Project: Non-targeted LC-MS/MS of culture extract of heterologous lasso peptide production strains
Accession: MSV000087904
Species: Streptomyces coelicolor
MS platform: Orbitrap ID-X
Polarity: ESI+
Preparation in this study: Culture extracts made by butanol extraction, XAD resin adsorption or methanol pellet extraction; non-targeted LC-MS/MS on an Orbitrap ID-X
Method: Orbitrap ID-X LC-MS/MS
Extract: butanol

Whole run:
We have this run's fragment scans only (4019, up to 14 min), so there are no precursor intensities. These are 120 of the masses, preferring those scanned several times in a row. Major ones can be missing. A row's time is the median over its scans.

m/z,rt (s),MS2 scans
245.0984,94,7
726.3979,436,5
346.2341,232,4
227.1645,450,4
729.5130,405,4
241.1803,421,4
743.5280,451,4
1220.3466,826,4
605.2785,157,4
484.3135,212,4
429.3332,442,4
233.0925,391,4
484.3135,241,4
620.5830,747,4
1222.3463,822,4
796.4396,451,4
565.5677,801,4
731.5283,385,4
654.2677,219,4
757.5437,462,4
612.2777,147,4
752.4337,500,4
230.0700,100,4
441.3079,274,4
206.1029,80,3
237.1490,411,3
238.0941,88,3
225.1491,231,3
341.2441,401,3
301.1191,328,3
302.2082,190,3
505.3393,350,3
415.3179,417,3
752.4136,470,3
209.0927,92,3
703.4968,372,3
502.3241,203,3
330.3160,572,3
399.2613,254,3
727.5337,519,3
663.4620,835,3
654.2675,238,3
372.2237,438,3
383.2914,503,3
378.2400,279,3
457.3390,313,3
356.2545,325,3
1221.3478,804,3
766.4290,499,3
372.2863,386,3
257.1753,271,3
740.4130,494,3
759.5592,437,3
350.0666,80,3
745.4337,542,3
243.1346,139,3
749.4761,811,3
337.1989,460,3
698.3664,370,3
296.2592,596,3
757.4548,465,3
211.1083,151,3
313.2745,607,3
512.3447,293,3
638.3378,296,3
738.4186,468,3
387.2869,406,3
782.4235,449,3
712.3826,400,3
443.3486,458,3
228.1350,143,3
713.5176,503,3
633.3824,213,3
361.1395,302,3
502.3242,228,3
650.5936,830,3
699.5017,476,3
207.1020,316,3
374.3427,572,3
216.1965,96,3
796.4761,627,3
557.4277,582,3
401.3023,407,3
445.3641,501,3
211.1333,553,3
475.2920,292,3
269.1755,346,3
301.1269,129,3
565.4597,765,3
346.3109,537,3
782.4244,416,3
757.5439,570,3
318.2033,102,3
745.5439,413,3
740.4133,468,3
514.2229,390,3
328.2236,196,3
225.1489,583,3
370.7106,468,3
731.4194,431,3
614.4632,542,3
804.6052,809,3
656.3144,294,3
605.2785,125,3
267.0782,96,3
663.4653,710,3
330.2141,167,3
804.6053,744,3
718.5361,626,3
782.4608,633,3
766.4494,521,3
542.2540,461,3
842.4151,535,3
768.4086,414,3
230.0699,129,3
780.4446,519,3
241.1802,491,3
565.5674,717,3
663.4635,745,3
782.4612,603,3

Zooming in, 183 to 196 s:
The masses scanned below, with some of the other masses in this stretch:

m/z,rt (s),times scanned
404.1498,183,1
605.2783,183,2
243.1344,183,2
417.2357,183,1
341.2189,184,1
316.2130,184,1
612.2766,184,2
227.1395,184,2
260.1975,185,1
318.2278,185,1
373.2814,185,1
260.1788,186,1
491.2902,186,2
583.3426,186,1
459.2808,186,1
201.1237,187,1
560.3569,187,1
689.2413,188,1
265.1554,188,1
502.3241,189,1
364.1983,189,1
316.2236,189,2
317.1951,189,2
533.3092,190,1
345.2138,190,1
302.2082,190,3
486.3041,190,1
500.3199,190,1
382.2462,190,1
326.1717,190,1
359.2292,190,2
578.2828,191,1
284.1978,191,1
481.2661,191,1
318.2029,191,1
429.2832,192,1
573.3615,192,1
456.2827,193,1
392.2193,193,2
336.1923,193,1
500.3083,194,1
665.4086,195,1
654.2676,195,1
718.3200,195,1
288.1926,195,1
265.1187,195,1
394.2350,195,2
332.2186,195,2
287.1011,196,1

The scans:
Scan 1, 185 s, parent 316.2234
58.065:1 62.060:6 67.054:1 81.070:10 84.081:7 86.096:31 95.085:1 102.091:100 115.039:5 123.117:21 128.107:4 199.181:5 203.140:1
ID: Best ion formula, uncertain: C15H30N3O4+. The call may need more than this one scan.
Peaks: 62.060: C2H8NO+; 81.070: C6H9+; 84.081: C5H10N+; 86.096: C5H12N+; 102.091: C5H12NO+; 115.039: C5H7O3+; 123.117: C9H15+; 128.107: C7H14NO+; 199.181: C11H23N2O+

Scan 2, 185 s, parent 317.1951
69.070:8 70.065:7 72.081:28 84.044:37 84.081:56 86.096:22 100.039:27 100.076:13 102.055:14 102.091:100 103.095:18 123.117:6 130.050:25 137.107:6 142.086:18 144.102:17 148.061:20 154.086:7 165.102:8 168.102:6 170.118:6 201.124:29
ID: By mass alone: 170.118 C9H16NO2+, 165.102 C9H13N2O+, 154.086 C8H12NO2+, 144.102 C7H14NO2+, 142.086 C7H12NO2+, 137.107 C8H13N2+, 123.117 C9H15+, 102.091 C5H12NO+, 102.055 C4H8NO2+, 100.076 C5H10NO+, 100.039 C4H6NO2+, 86.096 C5H12N+, 84.081 C5H10N+, 84.044 C4H6NO+, 72.081 C4H10N+, 70.065 C4H8N+, 69.070 C5H9+. Often a marker: 86.096 (leucine or isoleucine immonium), 84.081 (lysine or pipecolate immonium), 84.044 (glutamate or glutamine fragment); isomers are possible. No confident formula. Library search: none.

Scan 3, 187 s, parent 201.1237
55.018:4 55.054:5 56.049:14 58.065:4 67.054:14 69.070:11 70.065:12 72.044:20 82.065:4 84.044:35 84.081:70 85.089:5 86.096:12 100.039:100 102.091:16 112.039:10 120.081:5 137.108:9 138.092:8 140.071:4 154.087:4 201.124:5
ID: The ion is C9H17N2O3+.
Peaks: 55.054: C4H7+; 56.049: C3H6N+; 58.065: C3H8N+; 67.054: C5H7+; 69.070: C5H9+; 70.065: C4H8N+; 72.044: C3H6NO+; 84.044: C4H6NO+; 84.081: C5H10N+; 86.096: C5H12N+; 100.039: C4H6NO2+; 102.091: C5H12NO+; 112.039: C5H6NO2+; 120.081: C8H10N+; 137.108: C8H13N2+; 138.092: C8H12NO+; 140.071: C7H10NO2+; 201.124: C9H17N2O3+ precursor
Possible structures for C9H16N2O3 [M+H]+ (probability): 1-[5-(hydroxyamino)pentyl]pyrrolidine-2,5-dione, O=C1CCC(=O)N1CCCCCNO (23%); none of these (77%)

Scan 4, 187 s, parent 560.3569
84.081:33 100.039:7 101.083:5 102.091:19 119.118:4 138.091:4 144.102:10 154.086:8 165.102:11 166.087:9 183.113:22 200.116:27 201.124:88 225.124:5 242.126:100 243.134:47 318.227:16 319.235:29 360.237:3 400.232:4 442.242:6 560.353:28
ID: By mass alone: 165.102 C9H13N2O+, 154.086 C8H12NO2+, 144.102 C7H14NO2+, 102.091 C5H12NO+, 100.039 C4H6NO2+, 84.081 C5H10N+. Often a marker: 84.081 (lysine or pipecolate immonium); isomers are possible. No confident formula. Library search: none.

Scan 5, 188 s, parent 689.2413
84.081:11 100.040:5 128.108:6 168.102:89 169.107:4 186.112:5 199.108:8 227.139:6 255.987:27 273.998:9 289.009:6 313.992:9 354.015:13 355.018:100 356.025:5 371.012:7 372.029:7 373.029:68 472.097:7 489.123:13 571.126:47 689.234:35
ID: By mass alone: 100.040 C4H6NO2+, 84.081 C5H10N+. No confident formula. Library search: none.

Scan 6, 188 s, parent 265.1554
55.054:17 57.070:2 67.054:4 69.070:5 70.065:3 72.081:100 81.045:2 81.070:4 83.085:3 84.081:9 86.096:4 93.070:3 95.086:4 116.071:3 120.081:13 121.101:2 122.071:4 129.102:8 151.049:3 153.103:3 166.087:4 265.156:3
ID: [M+H]+ of C14H20N2O3; probably Valylphenylalanine, CC(C)C(N)C(=O)NC(Cc1ccccc1)C(=O)O or a near isomer. Class: Carboxylic acids and derivatives.
Peaks: 55.054: C4H7+; 69.070: C5H9+; 72.081: C4H10N+; 84.081: C5H10N+; 86.096: C5H12N+; 95.086: C7H11+; 120.081: C8H10N+; 129.102: C6H13N2O+; 265.156: C14H21N2O3+ precursor

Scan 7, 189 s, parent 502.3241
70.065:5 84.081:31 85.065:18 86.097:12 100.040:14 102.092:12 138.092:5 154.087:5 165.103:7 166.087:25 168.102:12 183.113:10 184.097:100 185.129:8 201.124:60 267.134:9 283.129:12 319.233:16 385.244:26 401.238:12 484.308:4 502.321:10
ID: Tentatively NCCCCCN(O)C(=O)CCC(=O)NCCCCCN(O)C(=O)CCC(=O)NCCCCC=O (C23H43N5O7, [M+H]+). Class: Fatty Acyls.
Peaks: 70.065: C4H8N+; 84.081: C5H10N+; 85.065: C5H9O+; 86.097: C5H12N+; 100.040: C4H6NO2+; 102.092: C5H12NO+; 138.092: C8H12NO+; 154.087: C8H12NO2+; 165.103: C9H13N2O+; 166.087: C9H12NO2+; 168.102: C9H14NO2+; 183.113: C9H15N2O2+; 184.097: C9H14NO3+; 185.129: C9H17N2O2+; 201.124: C9H17N2O3+; 267.134: C13H19N2O4+; 283.129: C13H19N2O5+; 319.233: C14H31N4O4+; 385.244: C18H33N4O5+; 502.321: C23H44N5O7+ precursor
Possible structures for C23H43N5O7 [M+H]+ (probability): NCCCCCN(O)C(=O)CCC(=O)NCCCCCN(O)C(=O)CCC(=O)NCCCCC=O (67%); none of these (33%)

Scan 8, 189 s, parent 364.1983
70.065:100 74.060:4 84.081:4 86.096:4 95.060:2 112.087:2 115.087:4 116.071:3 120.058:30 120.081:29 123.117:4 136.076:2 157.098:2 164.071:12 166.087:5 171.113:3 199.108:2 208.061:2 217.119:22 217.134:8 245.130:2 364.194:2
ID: Best ion formula, uncertain: C17H26N5O4+.
Peaks: 70.065: C4H8N+; 74.060: C3H8NO+; 84.081: C5H10N+; 115.087: C5H11N2O+; 120.058: C8H8O+•; 120.081: C8H10N+; 123.117: C9H15+; 164.071: C9H10NO2+; 166.087: C9H12NO2+; 217.134: C13H17N2O+; 364.194: C17H26N5O4+ precursor

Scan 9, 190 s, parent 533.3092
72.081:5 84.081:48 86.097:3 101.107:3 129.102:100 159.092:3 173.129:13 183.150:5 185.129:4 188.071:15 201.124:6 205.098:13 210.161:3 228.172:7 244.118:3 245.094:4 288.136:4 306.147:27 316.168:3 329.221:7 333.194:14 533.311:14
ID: Best ion formula, uncertain: C26H41N6O6+. Another ion of the same compound would help confirm this.
Peaks: 72.081: C4H10N+; 84.081: C5H10N+; 129.102: C6H13N2O+; 173.129: C8H17N2O2+; 183.150: C10H19N2O+; 188.071: C11H10NO2+; 201.124: C9H17N2O3+; 205.098: C11H13N2O2+; 306.147: C17H22O5+•; 333.194: C19H27NO4+•; 533.311: C26H41N6O6+ precursor

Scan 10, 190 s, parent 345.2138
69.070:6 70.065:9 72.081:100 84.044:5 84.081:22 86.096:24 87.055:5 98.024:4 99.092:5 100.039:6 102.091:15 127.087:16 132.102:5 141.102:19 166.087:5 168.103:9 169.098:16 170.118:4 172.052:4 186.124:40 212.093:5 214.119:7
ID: Likely formula C15H28N4O5 ([M+H]+, ion C15H29N4O5+).
Peaks: 69.070: C5H9+; 70.065: C4H8N+; 72.081: C4H10N+; 84.044: C4H6NO+; 84.081: C5H10N+; 86.096: C5H12N+; 87.055: C3H7N2O+; 98.024: C4H4NO2+; 99.092: C5H11N2+; 100.039: C4H6NO2+; 102.091: C5H12NO+; 127.087: C6H11N2O+; 132.102: C6H14NO2+; 141.102: C7H13N2O+; 166.087: C9H12NO2+; 168.103: C9H14NO2+; 169.098: C8H13N2O2+; 170.118: C9H16NO2+; 186.124: C8H16N3O2+; 212.093: C10H14NO4+; 214.119: C9H16N3O3+
Possible structures for C15H28N4O5 [M+H]+ (probability): Asn-Val-Ile, CCC(C)C(NC(=O)C(NC(=O)C(N)CC(N)=O)C(C)C)C(=O)O (11%); Asn-Val-Leu, CC(C)CC(NC(=O)C(NC(=O)C(N)CC(N)=O)C(C)C)C(=O)O (5%); none of these (84%)

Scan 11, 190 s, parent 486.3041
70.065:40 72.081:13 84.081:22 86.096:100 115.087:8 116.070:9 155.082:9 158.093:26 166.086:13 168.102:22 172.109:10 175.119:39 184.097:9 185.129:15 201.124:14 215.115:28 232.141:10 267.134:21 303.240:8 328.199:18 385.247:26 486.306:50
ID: By mass alone: 158.093 C6H12N3O2+, 155.082 C7H11N2O2+, 116.070 C5H10NO2+, 115.087 C5H11N2O+, 86.096 C5H12N+, 84.081 C5H10N+, 72.081 C4H10N+, 70.065 C4H8N+. Often a marker: 86.096 (leucine or isoleucine immonium), 84.081 (lysine or pipecolate immonium), 70.065 (proline immonium); isomers are possible. No confident formula. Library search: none.

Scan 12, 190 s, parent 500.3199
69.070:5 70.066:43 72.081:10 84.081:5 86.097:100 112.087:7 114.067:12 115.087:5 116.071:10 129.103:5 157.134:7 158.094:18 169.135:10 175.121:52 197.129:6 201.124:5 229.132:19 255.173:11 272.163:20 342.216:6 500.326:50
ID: By mass alone: 157.134 C8H17N2O+, 116.071 C5H10NO2+, 86.097 C5H12N+, 72.081 C4H10N+, 70.066 C4H8N+, 69.070 C5H9+. Often a marker: 86.097 (leucine or isoleucine immonium), 70.066 (proline immonium); isomers are possible. No confident formula. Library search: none.

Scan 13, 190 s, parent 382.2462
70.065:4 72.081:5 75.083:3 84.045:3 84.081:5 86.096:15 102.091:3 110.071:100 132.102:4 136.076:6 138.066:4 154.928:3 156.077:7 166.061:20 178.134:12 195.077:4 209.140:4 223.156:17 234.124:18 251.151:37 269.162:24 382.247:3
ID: Likely formula C18H31N5O4 ([M+H]+, ion C18H32N5O4+). Class: Polypeptides.
Peaks: 70.065: C4H8N+; 72.081: C4H10N+; 84.081: C5H10N+; 86.096: C5H12N+; 110.071: C5H8N3+; 136.076: C8H10NO+; 138.066: C6H8N3O+; 156.077: C6H10N3O2+; 166.061: C7H8N3O2+; 178.134: C10H16N3+; 195.077: C9H11N2O3+; 223.156: C11H19N4O+; 234.124: C12H16N3O2+; 269.162: C12H21N4O3+; 382.247: C18H32N5O4+ precursor
Possible structures for C18H31N5O4 [M+H]+ (probability): CC(C)CC(N)C(=O)NC(Cc1cnc[nH]1)C(=O)NC(CC(C)C)C(=O)O (15%); CCC(C)C(NC(=O)C(Cc1cnc[nH]1)NC(=O)C(N)CC(C)C)C(=O)O (9%); CCC(C)C(N)C(=O)NC(Cc1cnc[nH]1)C(=O)NC(CC(C)C)C(=O)O (5%); CCC(C)C(N)C(=O)NC(Cc1cnc[nH]1)C(=O)NC(C(=O)O)C(C)CC (4%); none of these (67%)

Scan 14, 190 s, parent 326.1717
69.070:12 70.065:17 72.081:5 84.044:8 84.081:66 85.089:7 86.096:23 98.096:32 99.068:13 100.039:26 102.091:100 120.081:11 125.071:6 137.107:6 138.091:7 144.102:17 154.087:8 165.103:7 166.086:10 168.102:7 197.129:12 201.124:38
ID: Best ion formula, uncertain: C15H24N3O5+.
Peaks: 69.070: C5H9+; 70.065: C4H8N+; 72.081: C4H10N+; 84.044: C4H6NO+; 84.081: C5H10N+; 86.096: C5H12N+; 98.096: C6H12N+; 100.039: C4H6NO2+; 102.091: C5H12NO+; 120.081: C8H10N+; 125.071: C6H9N2O+; 137.107: C8H13N2+; 138.091: C8H12NO+; 144.102: C7H14NO2+; 154.087: C8H12NO2+; 165.103: C9H13N2O+; 166.086: C9H12NO2+; 168.102: C9H14NO2+; 197.129: C10H17N2O2+; 201.124: C9H17N2O3+

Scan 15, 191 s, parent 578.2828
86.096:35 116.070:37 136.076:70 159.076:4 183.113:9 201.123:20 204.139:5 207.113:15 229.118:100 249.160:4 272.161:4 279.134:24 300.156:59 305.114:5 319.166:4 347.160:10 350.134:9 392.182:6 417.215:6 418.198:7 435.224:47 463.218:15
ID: Tentatively CC(C)CC(NC(=O)C(CC(=O)O)NC(=O)C(N)Cc1ccc(O)cc1)C(=O)NC(C)C(=O)N1CCCC1C(=O)O or a related isomer (C27H39N5O9, [M+H]+). Class: Polypeptides.
Peaks: 86.096: C5H12N+; 116.070: C5H10NO2+; 136.076: C8H10NO+; 159.076: C6H11N2O3+; 183.113: C9H15N2O2+; 201.123: C9H17N2O3+; 204.139: C13H18NO+; 207.113: C11H15N2O2+; 229.118: C10H17N2O4+; 279.134: C14H19N2O4+; 300.156: C13H22N3O5+; 305.114: C15H17N2O5+; 319.166: C17H23N2O4+; 347.160: C18H23N2O5+; 350.134: C16H20N3O6+; 392.182: C19H26N3O6+; 418.198: C21H28N3O6+; 435.224: C21H31N4O6+; 463.218: C22H31N4O7+

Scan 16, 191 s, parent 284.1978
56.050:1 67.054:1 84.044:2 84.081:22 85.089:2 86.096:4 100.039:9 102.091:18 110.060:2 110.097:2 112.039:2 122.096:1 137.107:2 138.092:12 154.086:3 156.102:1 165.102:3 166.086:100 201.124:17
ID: The ion is C14H26N3O3+. Another ion of the same compound would help confirm this.
Peaks: 84.081: C5H10N+; 100.039: C4H6NO2+; 102.091: C5H12NO+; 138.092: C8H12NO+; 166.086: C9H12NO2+; 201.124: C9H17N2O3+

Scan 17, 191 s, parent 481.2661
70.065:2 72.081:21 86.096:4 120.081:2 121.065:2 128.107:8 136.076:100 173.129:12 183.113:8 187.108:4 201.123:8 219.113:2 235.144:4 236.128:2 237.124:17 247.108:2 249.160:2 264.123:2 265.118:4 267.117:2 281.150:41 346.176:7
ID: Best ion formula, uncertain: C23H37N4O7+. Another ion of the same compound would help confirm this.
Peaks: 72.081: C4H10N+; 86.096: C5H12N+; 128.107: C7H14NO+; 136.076: C8H10NO+; 173.129: C8H17N2O2+; 183.113: C9H15N2O2+; 187.108: C8H15N2O3+; 201.123: C9H17N2O3+; 237.124: C12H17N2O3+; 281.150: C14H21N2O4+; 346.176: C18H24N3O4+

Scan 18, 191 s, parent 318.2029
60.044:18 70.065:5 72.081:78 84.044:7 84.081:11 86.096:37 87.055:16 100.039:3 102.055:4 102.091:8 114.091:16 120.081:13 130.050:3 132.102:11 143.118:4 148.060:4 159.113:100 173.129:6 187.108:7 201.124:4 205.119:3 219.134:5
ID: Likely formula C14H27N3O5 ([M+H]+, ion C14H28N3O5+). Class: Carboxylic acids and derivatives.
Peaks: 60.044: C2H6NO+; 70.065: C4H8N+; 72.081: C4H10N+; 84.044: C4H6NO+; 84.081: C5H10N+; 86.096: C5H12N+; 87.055: C3H7N2O+; 102.055: C4H8NO2+; 102.091: C5H12NO+; 114.091: C6H12NO+; 120.081: C8H10N+; 132.102: C6H14NO2+; 148.060: C5H10NO4+; 159.113: C7H15N2O2+; 173.129: C8H17N2O2+; 187.108: C8H15N2O3+; 201.124: C9H17N2O3+; 219.134: C9H19N2O4+
Possible structures for C14H27N3O5 [M+H]+ (probability): Ser-Val-Ile, CCC(C)C(NC(=O)C(NC(=O)C(N)CO)C(C)C)C(=O)O (20%); Ser-Val-Leu, CC(C)CC(NC(=O)C(NC(=O)C(N)CO)C(C)C)C(=O)O (15%); Ser-Leu-Val, CC(C)CC(NC(=O)C(N)CO)C(=O)NC(C(=O)O)C(C)C (7%); none of these (58%)

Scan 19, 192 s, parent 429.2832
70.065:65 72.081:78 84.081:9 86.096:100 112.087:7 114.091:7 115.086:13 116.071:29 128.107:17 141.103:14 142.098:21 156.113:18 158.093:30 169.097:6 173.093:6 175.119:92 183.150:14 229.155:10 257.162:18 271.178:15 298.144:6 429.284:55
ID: Best ion formula, uncertain: C19H37N6O5+.
Peaks: 70.065: C4H8N+; 72.081: C4H10N+; 84.081: C5H10N+; 86.096: C5H12N+; 112.087: C5H10N3+; 114.091: C6H12NO+; 115.086: C5H11N2O+; 116.071: C5H10NO2+; 128.107: C7H14NO+; 141.103: C7H13N2O+; 142.098: C6H12N3O+; 156.113: C7H14N3O+; 158.093: C6H12N3O2+; 169.097: C8H13N2O2+; 173.093: C7H13N2O3+; 175.119: C6H15N4O2+; 183.150: C10H19N2O+; 229.155: C11H21N2O3+; 257.162: C11H21N4O3+; 429.284: C19H37N6O5+ precursor

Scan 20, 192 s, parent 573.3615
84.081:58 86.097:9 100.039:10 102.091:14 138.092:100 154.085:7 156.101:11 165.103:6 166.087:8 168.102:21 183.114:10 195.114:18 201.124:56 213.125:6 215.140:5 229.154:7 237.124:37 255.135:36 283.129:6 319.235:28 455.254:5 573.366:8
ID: Likely formula C26H48N6O8 ([M+H]+, ion C26H49N6O8+).
Peaks: 84.081: C5H10N+; 86.097: C5H12N+; 100.039: C4H6NO2+; 102.091: C5H12NO+; 138.092: C8H12NO+; 156.101: C8H14NO2+; 165.103: C9H13N2O+; 166.087: C9H12NO2+; 168.102: C9H14NO2+; 183.114: C9H15N2O2+; 195.114: C10H15N2O2+; 201.124: C9H17N2O3+; 215.140: C10H19N2O3+; 237.124: C12H17N2O3+; 283.129: C13H19N2O5+; 319.235: C14H31N4O4+; 573.366: C26H49N6O8+ precursor

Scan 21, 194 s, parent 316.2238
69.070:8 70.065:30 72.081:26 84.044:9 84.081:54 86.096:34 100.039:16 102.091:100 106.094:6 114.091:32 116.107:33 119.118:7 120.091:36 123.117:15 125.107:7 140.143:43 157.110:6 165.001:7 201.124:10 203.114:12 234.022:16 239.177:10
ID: Best ion formula, uncertain: C15H30N3O4+.
Peaks: 69.070: C5H9+; 70.065: C4H8N+; 72.081: C4H10N+; 84.044: C4H6NO+; 84.081: C5H10N+; 86.096: C5H12N+; 100.039: C4H6NO2+; 102.091: C5H12NO+; 114.091: C6H12NO+; 116.107: C6H14NO+; 119.118: C5H15N2O+; 123.117: C9H15+; 125.107: C7H13N2+; 140.143: C9H18N+; 201.124: C9H17N2O3+

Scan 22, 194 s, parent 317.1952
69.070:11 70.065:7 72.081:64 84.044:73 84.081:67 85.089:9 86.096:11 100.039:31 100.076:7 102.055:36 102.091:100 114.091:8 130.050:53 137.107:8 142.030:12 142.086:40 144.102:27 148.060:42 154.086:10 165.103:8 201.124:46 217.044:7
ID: By mass alone: 165.103 C9H13N2O+, 154.086 C8H12NO2+, 144.102 C7H14NO2+, 142.086 C7H12NO2+, 137.107 C8H13N2+, 114.091 C6H12NO+, 102.091 C5H12NO+, 102.055 C4H8NO2+, 100.076 C5H10NO+, 100.039 C4H6NO2+, 86.096 C5H12N+, 84.081 C5H10N+, 84.044 C4H6NO+, 72.081 C4H10N+, 70.065 C4H8N+, 69.070 C5H9+. Often a marker: 84.081 (lysine or pipecolate immonium), 84.044 (glutamate or glutamine fragment); isomers are possible. No confident formula. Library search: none.

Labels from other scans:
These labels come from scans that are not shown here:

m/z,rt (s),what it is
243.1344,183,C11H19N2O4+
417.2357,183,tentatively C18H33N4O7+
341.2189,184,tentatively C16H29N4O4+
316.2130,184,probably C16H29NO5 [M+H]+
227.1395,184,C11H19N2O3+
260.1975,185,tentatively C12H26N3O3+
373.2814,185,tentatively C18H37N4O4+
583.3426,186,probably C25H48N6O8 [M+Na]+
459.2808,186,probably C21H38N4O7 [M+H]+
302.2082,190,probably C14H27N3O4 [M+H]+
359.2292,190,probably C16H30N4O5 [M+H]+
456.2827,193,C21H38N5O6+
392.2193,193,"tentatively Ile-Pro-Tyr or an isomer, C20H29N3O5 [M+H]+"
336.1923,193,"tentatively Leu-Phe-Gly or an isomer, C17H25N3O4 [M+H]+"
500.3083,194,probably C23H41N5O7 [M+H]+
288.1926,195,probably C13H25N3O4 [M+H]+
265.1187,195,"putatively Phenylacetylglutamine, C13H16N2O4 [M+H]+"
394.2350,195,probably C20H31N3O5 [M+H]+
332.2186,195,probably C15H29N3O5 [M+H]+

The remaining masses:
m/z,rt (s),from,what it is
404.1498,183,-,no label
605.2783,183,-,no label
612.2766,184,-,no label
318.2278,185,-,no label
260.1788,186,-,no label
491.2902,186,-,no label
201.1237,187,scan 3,C9H17N2O3+
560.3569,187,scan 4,no label
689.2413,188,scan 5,no label
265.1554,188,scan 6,"likely Valylphenylalanine or an isomer, C14H20N2O3 [M+H]+"
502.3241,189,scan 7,"tentatively NCCCCCN(O)C(=O)CCC(=O)NCCCCCN(O)C(=O)CCC(=O)NCCCCC=O, C23H43N5O7 [M+H]+"
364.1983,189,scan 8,tentatively C17H26N5O4+
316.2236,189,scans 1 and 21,tentatively C15H30N3O4+
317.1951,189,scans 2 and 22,no label
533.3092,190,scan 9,tentatively C26H41N6O6+
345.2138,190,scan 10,probably C15H28N4O5 [M+H]+
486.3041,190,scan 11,no label
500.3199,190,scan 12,no label
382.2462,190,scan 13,probably C18H31N5O4 [M+H]+
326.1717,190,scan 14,tentatively C15H24N3O5+
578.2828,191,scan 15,"tentatively CC(C)CC(NC(=O)C(CC(=O)O)NC(=O)C(N)Cc1ccc(O)cc1)C(=O)NC(C)C(=O)N1CCCC1C(=O)O or an isomer, C27H39N5O9 [M+H]+"
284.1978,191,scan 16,probably C14H26N3O3+
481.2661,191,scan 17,tentatively C23H37N4O7+
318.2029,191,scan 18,probably C14H27N3O5 [M+H]+
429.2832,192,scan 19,tentatively C19H37N6O5+
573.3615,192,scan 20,probably C26H48N6O8 [M+H]+
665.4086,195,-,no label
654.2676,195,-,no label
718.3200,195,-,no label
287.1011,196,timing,probably [M+Na]+ of the molecule that gives 265.1187 (putatively Phenylacetylglutamine)

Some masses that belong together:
- At 195 s, 2 masses probably come from one molecule, putatively Phenylacetylglutamine (C13H16N2O4): 265.1187 [M+H]+ and 287.1011 [M+Na]+.